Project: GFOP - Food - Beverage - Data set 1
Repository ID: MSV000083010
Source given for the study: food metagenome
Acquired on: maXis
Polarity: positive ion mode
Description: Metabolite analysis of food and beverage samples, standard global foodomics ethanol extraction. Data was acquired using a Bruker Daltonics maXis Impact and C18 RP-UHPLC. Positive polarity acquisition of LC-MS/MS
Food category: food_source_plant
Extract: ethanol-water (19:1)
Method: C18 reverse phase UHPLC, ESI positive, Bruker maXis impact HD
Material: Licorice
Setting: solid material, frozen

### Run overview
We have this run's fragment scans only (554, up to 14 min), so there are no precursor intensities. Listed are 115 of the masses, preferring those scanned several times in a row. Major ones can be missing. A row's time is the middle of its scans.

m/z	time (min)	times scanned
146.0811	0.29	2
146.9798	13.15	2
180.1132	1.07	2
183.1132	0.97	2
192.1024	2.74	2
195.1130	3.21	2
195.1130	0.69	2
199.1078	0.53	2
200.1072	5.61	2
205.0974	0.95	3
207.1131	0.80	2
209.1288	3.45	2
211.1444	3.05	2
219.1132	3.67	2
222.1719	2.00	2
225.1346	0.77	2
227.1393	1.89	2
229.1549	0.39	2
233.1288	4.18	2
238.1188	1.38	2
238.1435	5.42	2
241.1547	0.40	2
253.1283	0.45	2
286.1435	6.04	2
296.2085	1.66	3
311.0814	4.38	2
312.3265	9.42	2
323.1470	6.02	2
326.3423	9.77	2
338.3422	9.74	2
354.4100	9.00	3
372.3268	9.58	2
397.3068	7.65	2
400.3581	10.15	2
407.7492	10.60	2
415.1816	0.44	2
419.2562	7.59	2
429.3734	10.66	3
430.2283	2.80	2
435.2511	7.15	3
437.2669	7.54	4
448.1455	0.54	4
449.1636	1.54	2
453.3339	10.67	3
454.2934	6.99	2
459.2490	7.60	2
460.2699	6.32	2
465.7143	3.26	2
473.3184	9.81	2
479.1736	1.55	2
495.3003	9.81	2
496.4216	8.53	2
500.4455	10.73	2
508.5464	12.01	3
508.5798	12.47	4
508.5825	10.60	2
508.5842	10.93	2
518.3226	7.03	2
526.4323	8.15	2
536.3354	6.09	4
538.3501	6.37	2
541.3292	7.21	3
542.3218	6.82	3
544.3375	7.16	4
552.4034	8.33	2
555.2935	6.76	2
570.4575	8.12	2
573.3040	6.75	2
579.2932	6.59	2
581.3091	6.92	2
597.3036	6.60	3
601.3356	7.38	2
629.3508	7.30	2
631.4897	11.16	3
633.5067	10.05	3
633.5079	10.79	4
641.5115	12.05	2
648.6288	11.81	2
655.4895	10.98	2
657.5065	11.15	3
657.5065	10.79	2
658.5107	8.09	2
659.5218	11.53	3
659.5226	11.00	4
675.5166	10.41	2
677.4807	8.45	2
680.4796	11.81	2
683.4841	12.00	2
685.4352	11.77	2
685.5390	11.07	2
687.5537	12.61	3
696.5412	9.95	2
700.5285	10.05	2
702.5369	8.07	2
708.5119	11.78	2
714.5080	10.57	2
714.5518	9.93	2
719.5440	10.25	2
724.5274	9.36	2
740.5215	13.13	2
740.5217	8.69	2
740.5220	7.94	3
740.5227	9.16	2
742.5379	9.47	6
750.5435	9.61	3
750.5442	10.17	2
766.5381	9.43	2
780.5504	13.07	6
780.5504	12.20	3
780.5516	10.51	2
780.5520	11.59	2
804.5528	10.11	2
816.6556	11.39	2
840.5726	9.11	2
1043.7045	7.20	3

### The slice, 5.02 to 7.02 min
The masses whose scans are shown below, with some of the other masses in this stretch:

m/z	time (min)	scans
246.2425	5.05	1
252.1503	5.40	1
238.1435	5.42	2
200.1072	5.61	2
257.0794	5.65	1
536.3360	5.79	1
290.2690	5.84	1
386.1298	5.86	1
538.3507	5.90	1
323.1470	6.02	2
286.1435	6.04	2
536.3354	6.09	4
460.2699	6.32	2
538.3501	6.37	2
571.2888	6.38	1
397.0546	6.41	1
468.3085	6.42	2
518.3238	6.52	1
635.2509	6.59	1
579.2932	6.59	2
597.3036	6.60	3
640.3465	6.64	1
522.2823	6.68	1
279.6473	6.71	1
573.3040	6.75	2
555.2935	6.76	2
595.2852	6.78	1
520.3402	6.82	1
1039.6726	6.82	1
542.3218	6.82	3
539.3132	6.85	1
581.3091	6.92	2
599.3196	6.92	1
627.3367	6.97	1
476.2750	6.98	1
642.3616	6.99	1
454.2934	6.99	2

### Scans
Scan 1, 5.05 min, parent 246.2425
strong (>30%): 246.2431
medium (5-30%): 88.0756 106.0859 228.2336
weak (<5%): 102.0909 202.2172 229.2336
Ion formula C14H32NO2+; adduct and structure open. Estimated probability 1.00. Class: Fatty Acyls.
Peak assignments:
246.2431: precursor
202.2172: C12H28NO+ (loss of C2H4O)

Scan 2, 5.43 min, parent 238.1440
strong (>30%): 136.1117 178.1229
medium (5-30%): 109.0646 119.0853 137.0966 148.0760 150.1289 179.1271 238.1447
Likely formula C13H19NO3 ([M+H]+, ion C13H20NO3+). Estimated probability 0.85.
Peak assignments:
238.1447: precursor
178.1229: C11H16NO+ (loss of C2H4O2)
148.0760: C9H10NO+ (loss of C4H10O2)
137.0966: C9H13O+ (loss of C4H7NO2)
136.1117: C9H14N+ (loss of C4H6O3)
119.0853: C9H11+ (loss of C4H9NO3)
109.0646: C7H9O+ (loss of C6H11NO2)

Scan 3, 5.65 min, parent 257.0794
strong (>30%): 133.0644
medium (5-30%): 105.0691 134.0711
Tentatively 1'-Acetoxychavicol acetate, C=CC(OC(C)=O)c1ccc(OC(C)=O)cc1 (C13H14O4, [M+Na]+). Estimated probability 0.62.
Structure candidates for C13H14O4 [M+Na]+, most likely first:
1'-Acetoxychavicol acetate, C=CC(OC(C)=O)c1ccc(OC(C)=O)cc1: 0.62
4-hydroxy cinnamyl alcohol diacetate, CC(=O)OCC=Cc1ccc(OC(C)=O)cc1: 0.05
none of these: 0.33
Peak assignments:
133.0644: C9H9O+ (loss of C4H5NaO3)
105.0691: C8H9+ (loss of C5H5NaO4)

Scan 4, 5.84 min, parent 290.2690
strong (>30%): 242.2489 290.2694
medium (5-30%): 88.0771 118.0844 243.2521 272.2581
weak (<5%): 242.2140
Ion formula C16H36NO3+; adduct and structure open. This scan alone may not settle the call.

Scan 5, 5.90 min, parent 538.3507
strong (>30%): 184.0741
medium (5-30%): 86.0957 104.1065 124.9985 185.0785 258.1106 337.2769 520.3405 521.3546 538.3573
Losses from the precursor: H2O to 520.3405. Low-mass fragments fit 104.1065 C5H14NO+, 86.0957 C5H12N+.

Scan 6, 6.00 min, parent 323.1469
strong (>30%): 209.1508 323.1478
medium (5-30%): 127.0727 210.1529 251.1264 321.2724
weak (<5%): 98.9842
Likely formula C15H24O6 ([M+Na]+, ion C15H24NaO6+). This scan alone may not settle the call. Estimated probability 0.72.
Structure candidates for C15H24O6 [M+Na]+, most likely first:
2-[2-(2-prop-2-enoyloxypropoxy)propoxy]propyl prop-2-enoate, C=CC(=O)OCC(C)OCC(C)OCC(C)OC(=O)C=C: 0.10
C=CC(=O)OC(C)COCC(C)OCC(C)OC(=O)C=C: 0.03
none of these: 0.87
Peak assignments:
323.1478: precursor
251.1264: C14H19O4+
209.1508: C11H22NaO2+ (loss of C4H2O4)
127.0727: C5H12NaO2+ (loss of C10H12O4)

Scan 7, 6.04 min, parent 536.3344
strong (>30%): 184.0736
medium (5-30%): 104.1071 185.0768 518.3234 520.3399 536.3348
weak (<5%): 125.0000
A weak lead: LPC 18:2;O, C26H50NO8P, [M+H]+. Estimated probability 0.92.
Peak assignments:
536.3348: precursor
518.3234: C26H49NO7P+ (loss of H2O)
184.0736: C5H15NO4P+
125.0000: C2H6O4P+
104.1071: C5H14NO+

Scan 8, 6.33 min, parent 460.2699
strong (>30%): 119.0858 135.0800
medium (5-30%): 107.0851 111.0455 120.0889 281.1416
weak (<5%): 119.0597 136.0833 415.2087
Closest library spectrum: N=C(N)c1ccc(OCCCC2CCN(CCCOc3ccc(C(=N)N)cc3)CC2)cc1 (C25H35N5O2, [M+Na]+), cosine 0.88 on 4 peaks; too weak to name it. Low-mass fragments fit 135.0800 C9H11O+, 119.0858 C9H11+, 107.0851 C8H11+.

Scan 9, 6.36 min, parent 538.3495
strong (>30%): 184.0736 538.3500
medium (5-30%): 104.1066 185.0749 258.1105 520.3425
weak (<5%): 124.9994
Likely the lipid LPC 18:1;O (C26H52NO8P, [M+H]+). Estimated probability 0.90.
Peak assignments:
538.3500: precursor
258.1105: C8H21NO6P+
184.0736: C5H15NO4P+
124.9994: C2H6O4P+
104.1066: C5H14NO+

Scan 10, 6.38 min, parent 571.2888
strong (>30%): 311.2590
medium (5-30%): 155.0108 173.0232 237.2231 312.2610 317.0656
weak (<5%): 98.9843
Best ion formula, uncertain: C25H48O12P+.

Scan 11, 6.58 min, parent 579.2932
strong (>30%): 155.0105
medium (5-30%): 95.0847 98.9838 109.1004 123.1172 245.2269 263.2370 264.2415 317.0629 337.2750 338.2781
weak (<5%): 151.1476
Best ion formula, uncertain: C27H48O11P+. Estimated probability 0.80.
Peak assignments:
317.0629: C9H18O10P+
263.2370: C18H31O+
245.2269: C18H29+
155.0105: C3H8O5P+
151.1476: C11H19+
123.1172: C9H15+
109.1004: C8H13+
98.9838: H4O4P+
95.0847: C7H11+

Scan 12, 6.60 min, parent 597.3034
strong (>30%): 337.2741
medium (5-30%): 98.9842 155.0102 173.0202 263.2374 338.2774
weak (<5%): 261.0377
A weak lead: LPI 18:2, C27H49O12P, [M+H]+. Estimated probability 0.67.
Peak assignments:
337.2741: C21H37O3+
263.2374: C18H31O+
261.0377: C6H14O9P+
173.0202: C3H10O6P+
155.0102: C3H8O5P+
98.9842: H4O4P+

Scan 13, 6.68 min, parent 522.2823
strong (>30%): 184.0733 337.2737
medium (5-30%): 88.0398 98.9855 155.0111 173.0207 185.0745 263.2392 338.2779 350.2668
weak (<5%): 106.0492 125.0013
A weak lead: LPS 18:2, C24H44NO9P, [M+H]+. Estimated probability 0.65.
Peak assignments:
337.2737: C21H37O3+ (loss of C3H8NO6P)
184.0733: C5H15NO4P+
173.0207: C3H10O6P+
155.0111: C3H8O5P+
106.0492: C3H8NO3+
88.0398: C3H6NO2+

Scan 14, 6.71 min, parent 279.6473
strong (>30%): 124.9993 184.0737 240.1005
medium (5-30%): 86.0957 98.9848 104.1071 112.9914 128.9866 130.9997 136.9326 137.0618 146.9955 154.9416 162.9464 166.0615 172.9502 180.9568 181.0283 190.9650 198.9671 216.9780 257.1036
No confident match or formula.

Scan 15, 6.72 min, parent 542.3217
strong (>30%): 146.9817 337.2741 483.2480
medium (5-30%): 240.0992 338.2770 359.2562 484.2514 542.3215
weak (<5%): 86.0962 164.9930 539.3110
Likely formula C26H50NO7P ([M+Na]+, ion C26H50NNaO7P+). Estimated probability 1.00.
Peak assignments:
483.2480: C23H41NaO7P+ (loss of C3H9N)
337.2741: C21H37O3+
164.9930: C2H7NaO5P+
146.9817: C2H5NaO4P+
86.0962: C5H12N+

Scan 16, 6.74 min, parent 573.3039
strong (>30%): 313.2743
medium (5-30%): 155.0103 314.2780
Likely the lipid LPI 16:0 (C25H49O12P, [M+H]+). Estimated probability 0.90.
Peak assignments:
313.2743: C19H37O3+
155.0103: C3H8O5P+

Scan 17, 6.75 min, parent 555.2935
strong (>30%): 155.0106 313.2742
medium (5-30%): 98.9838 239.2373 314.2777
Likely the lipid LPI 16:0 (C25H49O12P, [M+H-H2O]+). Estimated probability 0.74.
Peak assignments:
313.2742: C19H37O3+
239.2373: C16H31O+
155.0106: C3H8O5P+
98.9838: H4O4P+

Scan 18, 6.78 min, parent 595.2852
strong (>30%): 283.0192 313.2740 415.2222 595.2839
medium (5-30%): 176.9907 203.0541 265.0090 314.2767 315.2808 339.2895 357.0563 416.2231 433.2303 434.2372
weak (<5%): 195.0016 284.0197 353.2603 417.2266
Appears at about the same time as scan 16, and the two masses fit one molecule, C25H49O12P, as [M+H]+ there and [M+Na]+ here. Likely the lipid LPI 16:0 (C25H49O12P, [M+Na]+). Estimated probability 0.81.
Peak assignments:
595.2839: precursor
433.2303: C19H39NaO7P+ (loss of C6H10O5)
415.2222: C19H37NaO6P+ (loss of C6H12O6)
339.2895: C21H39O3+
313.2740: C19H37O3+
283.0192: C6H13NaO9P+
265.0090: C6H11NaO8P+
203.0541: C8H11O6+

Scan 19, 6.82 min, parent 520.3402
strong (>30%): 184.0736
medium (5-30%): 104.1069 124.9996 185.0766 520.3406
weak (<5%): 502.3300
Elutes with scan 15, and together they fit one molecule, C26H50NO7P, as [M+Na]+ there and [M+H]+ here. LPC 18:2, C26H50NO7P, [M+H]+; lysophosphatidylcholine by its class-specific fragments.
Peak assignments:
520.3406: precursor
502.3300: C26H49NO6P+ (loss of H2O)
184.0736: C5H15NO4P+
124.9996: C2H6O4P+
104.1069: C5H14NO+

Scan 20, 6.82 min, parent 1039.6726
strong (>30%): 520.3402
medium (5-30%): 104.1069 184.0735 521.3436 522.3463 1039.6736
Appears at about the same time as scan 19, and the two masses fit one molecule, C26H50NO7P, as [M+H]+ there and [2M+H]+ here. So this ion is probably C52H101N2O14P2+.

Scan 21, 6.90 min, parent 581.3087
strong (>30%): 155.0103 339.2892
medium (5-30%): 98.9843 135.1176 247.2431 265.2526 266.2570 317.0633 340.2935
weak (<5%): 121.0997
A weak lead: LPI 18:1, C27H51O12P, [M+H-H2O]+. Estimated probability 0.54.
Peak assignments:
339.2892: C21H39O3+
317.0633: C9H18O10P+
265.2526: C18H33O+
155.0103: C3H8O5P+
135.1176: C10H15+
98.9843: H4O4P+

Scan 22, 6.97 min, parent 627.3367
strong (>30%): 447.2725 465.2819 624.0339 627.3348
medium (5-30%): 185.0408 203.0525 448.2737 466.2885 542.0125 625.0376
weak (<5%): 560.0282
Likely formula C30H52O12 ([M+Na]+, ion C30H52NaO12+). Estimated probability 0.84.
Structure candidates for C30H52O12 [M+Na]+, most likely first:
CCCCCC=CCC=CCCCCCCCC(=O)OCC1(OC2OC(CO)C(O)C(O)C2O)OC(CO)C(O)C1O: 0.18
CCCCCC=CCC=CCCCCCCCC(=O)OC1C(O)C(CO)OC1(CO)OC1OC(CO)C(O)C(O)C1O: 0.09
CCCCCC=CCC=CCCCCCCCC(=O)OCC1OC(OC2(CO)OC(CO)C(O)C2O)C(O)C(O)C1O: 0.09
CCCCCC=CCC=CCCCCCCCC(=O)C1(O)C(O)C(CO)OC(OC2(CO)OC(CO)C(O)C2O)C1O: 0.04
none of these: 0.60
Peak assignments:
627.3348: precursor
465.2819: C24H42NaO7+ (loss of C6H10O5)
447.2725: C24H40NaO6+ (loss of C6H12O6)
203.0525: C6H12NaO6+
185.0408: C6H10NaO5+

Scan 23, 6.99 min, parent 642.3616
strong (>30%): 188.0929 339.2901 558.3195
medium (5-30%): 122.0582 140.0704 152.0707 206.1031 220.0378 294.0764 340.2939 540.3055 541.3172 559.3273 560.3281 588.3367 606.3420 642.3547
Low-mass fragments fit 152.0707 C8H10NO2+, 140.0704 C7H10NO2+.

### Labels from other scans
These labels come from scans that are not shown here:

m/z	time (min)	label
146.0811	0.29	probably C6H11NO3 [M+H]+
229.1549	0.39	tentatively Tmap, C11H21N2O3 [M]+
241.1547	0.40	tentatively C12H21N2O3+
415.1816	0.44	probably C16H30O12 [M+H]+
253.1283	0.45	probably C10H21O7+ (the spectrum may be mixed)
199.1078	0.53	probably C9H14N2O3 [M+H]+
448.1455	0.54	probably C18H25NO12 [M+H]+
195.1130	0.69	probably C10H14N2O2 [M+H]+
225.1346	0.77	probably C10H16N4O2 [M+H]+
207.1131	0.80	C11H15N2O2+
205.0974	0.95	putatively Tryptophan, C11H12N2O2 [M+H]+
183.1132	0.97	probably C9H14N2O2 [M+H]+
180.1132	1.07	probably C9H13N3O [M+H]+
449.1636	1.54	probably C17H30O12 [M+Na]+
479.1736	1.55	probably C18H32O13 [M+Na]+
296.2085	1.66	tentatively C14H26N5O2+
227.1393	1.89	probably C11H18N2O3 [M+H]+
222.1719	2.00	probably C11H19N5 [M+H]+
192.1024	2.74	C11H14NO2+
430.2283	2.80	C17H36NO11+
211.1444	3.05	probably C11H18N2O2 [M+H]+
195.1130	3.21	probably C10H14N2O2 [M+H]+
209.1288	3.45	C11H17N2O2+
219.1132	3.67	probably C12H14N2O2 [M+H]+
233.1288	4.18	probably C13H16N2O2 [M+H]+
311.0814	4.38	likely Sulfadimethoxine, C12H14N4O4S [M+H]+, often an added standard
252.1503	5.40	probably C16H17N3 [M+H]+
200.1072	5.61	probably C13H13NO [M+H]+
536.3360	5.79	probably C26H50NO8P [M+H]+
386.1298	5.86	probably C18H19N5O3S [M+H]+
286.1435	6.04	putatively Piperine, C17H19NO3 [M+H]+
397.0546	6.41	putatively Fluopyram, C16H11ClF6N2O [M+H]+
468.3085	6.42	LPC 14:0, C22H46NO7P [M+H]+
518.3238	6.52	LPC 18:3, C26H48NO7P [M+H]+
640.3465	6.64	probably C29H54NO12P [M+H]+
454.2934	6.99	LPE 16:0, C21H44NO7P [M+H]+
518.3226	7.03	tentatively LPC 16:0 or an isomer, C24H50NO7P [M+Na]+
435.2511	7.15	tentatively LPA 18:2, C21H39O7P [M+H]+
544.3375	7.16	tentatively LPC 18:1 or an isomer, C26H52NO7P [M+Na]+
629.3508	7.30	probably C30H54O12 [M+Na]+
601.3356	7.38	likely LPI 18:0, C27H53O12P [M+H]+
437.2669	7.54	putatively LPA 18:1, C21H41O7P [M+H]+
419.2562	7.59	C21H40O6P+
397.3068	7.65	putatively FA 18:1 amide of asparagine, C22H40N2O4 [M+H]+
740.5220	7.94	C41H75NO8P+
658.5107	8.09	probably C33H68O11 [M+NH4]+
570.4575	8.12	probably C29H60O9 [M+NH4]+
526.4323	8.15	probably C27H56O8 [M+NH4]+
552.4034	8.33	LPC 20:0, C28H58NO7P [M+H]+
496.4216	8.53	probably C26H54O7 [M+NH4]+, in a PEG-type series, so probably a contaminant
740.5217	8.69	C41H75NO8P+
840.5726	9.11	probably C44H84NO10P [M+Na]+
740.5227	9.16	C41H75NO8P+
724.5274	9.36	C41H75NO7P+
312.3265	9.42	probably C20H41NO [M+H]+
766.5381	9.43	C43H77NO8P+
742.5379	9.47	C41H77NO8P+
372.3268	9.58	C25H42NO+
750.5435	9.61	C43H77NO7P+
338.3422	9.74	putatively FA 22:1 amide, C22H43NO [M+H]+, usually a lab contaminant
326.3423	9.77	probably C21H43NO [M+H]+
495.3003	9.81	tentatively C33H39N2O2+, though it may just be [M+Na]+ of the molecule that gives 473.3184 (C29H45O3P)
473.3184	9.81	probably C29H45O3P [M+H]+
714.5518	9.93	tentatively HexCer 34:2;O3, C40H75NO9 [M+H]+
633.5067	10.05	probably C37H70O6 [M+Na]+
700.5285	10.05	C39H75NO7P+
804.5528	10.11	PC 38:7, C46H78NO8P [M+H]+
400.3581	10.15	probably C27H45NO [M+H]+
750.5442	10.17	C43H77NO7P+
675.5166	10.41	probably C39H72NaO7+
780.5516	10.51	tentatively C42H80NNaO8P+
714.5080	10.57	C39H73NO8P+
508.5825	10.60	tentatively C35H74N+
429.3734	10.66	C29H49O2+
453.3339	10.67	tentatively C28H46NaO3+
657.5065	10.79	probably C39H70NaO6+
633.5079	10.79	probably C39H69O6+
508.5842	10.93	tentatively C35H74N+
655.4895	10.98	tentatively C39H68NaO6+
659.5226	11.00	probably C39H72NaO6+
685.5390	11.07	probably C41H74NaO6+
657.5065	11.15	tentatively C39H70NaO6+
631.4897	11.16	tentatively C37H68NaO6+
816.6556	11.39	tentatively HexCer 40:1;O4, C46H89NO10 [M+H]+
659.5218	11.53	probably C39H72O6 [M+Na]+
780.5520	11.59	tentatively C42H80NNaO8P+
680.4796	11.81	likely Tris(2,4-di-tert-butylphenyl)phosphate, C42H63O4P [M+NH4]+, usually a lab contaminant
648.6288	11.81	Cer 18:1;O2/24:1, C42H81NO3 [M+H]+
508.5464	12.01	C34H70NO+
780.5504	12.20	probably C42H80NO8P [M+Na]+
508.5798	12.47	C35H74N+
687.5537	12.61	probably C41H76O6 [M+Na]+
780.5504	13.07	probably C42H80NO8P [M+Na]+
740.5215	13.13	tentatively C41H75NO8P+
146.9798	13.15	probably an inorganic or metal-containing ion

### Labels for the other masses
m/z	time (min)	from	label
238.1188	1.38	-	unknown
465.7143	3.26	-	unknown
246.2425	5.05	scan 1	C14H32NO2+
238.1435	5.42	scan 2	probably C13H19NO3 [M+H]+
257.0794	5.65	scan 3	tentatively 1'-Acetoxychavicol acetate, C13H14O4 [M+Na]+
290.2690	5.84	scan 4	probably C16H36NO3+
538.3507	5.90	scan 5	unknown
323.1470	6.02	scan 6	probably C15H24O6 [M+Na]+
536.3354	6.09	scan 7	tentatively LPC 18:2;O, C26H50NO8P [M+H]+
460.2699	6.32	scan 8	unknown
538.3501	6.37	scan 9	likely LPC 18:1;O, C26H52NO8P [M+H]+
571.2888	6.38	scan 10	tentatively C25H48O12P+
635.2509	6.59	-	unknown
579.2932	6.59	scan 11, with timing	probably [M+H-H2O]+ of the molecule that gives 597.3036 (tentatively LPI 18:2)
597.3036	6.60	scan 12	tentatively LPI 18:2, C27H49O12P [M+H]+
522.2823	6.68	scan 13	tentatively LPS 18:2, C24H44NO9P [M+H]+
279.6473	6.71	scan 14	unknown
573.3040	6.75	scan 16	likely LPI 16:0, C25H49O12P [M+H]+
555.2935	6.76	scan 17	likely LPI 16:0, C25H49O12P [M+H-H2O]+
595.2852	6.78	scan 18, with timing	probably [M+Na]+ of the molecule that gives 573.3040 (likely LPI 16:0)
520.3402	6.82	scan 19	LPC 18:2, C26H50NO7P [M+H]+
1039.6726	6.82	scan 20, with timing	probably [2M+H]+ of the molecule that gives 520.3402 (LPC 18:2)
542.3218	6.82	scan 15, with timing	probably [M+Na]+ of the molecule that gives 520.3402 (LPC 18:2)
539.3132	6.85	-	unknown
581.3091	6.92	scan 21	tentatively LPI 18:1, C27H51O12P [M+H-H2O]+
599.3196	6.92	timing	probably [M+H]+ of the molecule that gives 581.3091 (tentatively LPI 18:1)
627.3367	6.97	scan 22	probably C30H52O12 [M+Na]+
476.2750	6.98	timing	probably [M+Na]+ of the molecule that gives 454.2934 (LPE 16:0)
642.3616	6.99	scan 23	unknown
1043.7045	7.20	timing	probably [2M+H]+ of the molecule that gives 544.3375 (tentatively LPC 18:1 or an isomer)
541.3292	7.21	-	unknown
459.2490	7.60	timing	probably [M+Na]+ of the molecule that gives 437.2669 (putatively LPA 18:1)
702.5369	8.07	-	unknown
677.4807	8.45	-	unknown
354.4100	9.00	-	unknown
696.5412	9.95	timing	probably [M+H-H2O]+ of the molecule that gives 714.5518 (tentatively HexCer 34:2;O3)
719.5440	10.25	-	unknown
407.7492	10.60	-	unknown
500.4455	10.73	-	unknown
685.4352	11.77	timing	probably [M+Na]+ of the molecule that gives 680.4796 (likely Tris(2,4-di-tert-butylphenyl)phosphate), usually a lab contaminant
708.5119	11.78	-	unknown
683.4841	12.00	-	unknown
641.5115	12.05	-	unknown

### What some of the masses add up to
- At 6.60 min, 2 masses probably come from one molecule, tentatively LPI 18:2 (C27H49O12P): 597.3036 [M+H]+ and 579.2932 [M+H-H2O]+.
- At 6.75 min, 2 masses probably come from one molecule, likely LPI 16:0 (C25H49O12P): 573.3040 [M+H]+ and 595.2852 [M+Na]+.
- At 6.82 min, 3 masses probably come from one molecule, LPC 18:2 (C26H50NO7P): 520.3402 [M+H]+, 542.3218 [M+Na]+ and 1039.6726 [2M+H]+.
- At 6.92 min, 2 masses probably come from one molecule, tentatively LPI 18:1 (C27H51O12P): 581.3091 [M+H-H2O]+ and 599.3196 [M+H]+.
- At 6.99 min, 2 masses probably come from one molecule, LPE 16:0 (C21H44NO7P): 454.2934 [M+H]+ and 476.2750 [M+Na]+.
- At 7.16 min, 2 masses probably come from one molecule, tentatively LPC 18:1 or an isomer (C26H52NO7P): 544.3375 [M+Na]+ and 1043.7045 [2M+H]+.
- At 7.54 min, 2 masses probably come from one molecule, putatively LPA 18:1 (C21H41O7P): 437.2669 [M+H]+ and 459.2490 [M+Na]+.
- At 9.93 min, 2 masses probably come from one molecule, tentatively HexCer 34:2;O3 (C40H75NO9): 714.5518 [M+H]+ and 696.5412 [M+H-H2O]+.
- At 11.81 min, 2 masses probably come from one molecule, likely Tris(2,4-di-tert-butylphenyl)phosphate (C42H63O4P), usually a lab contaminant: 680.4796 [M+NH4]+ and 685.4352 [M+Na]+.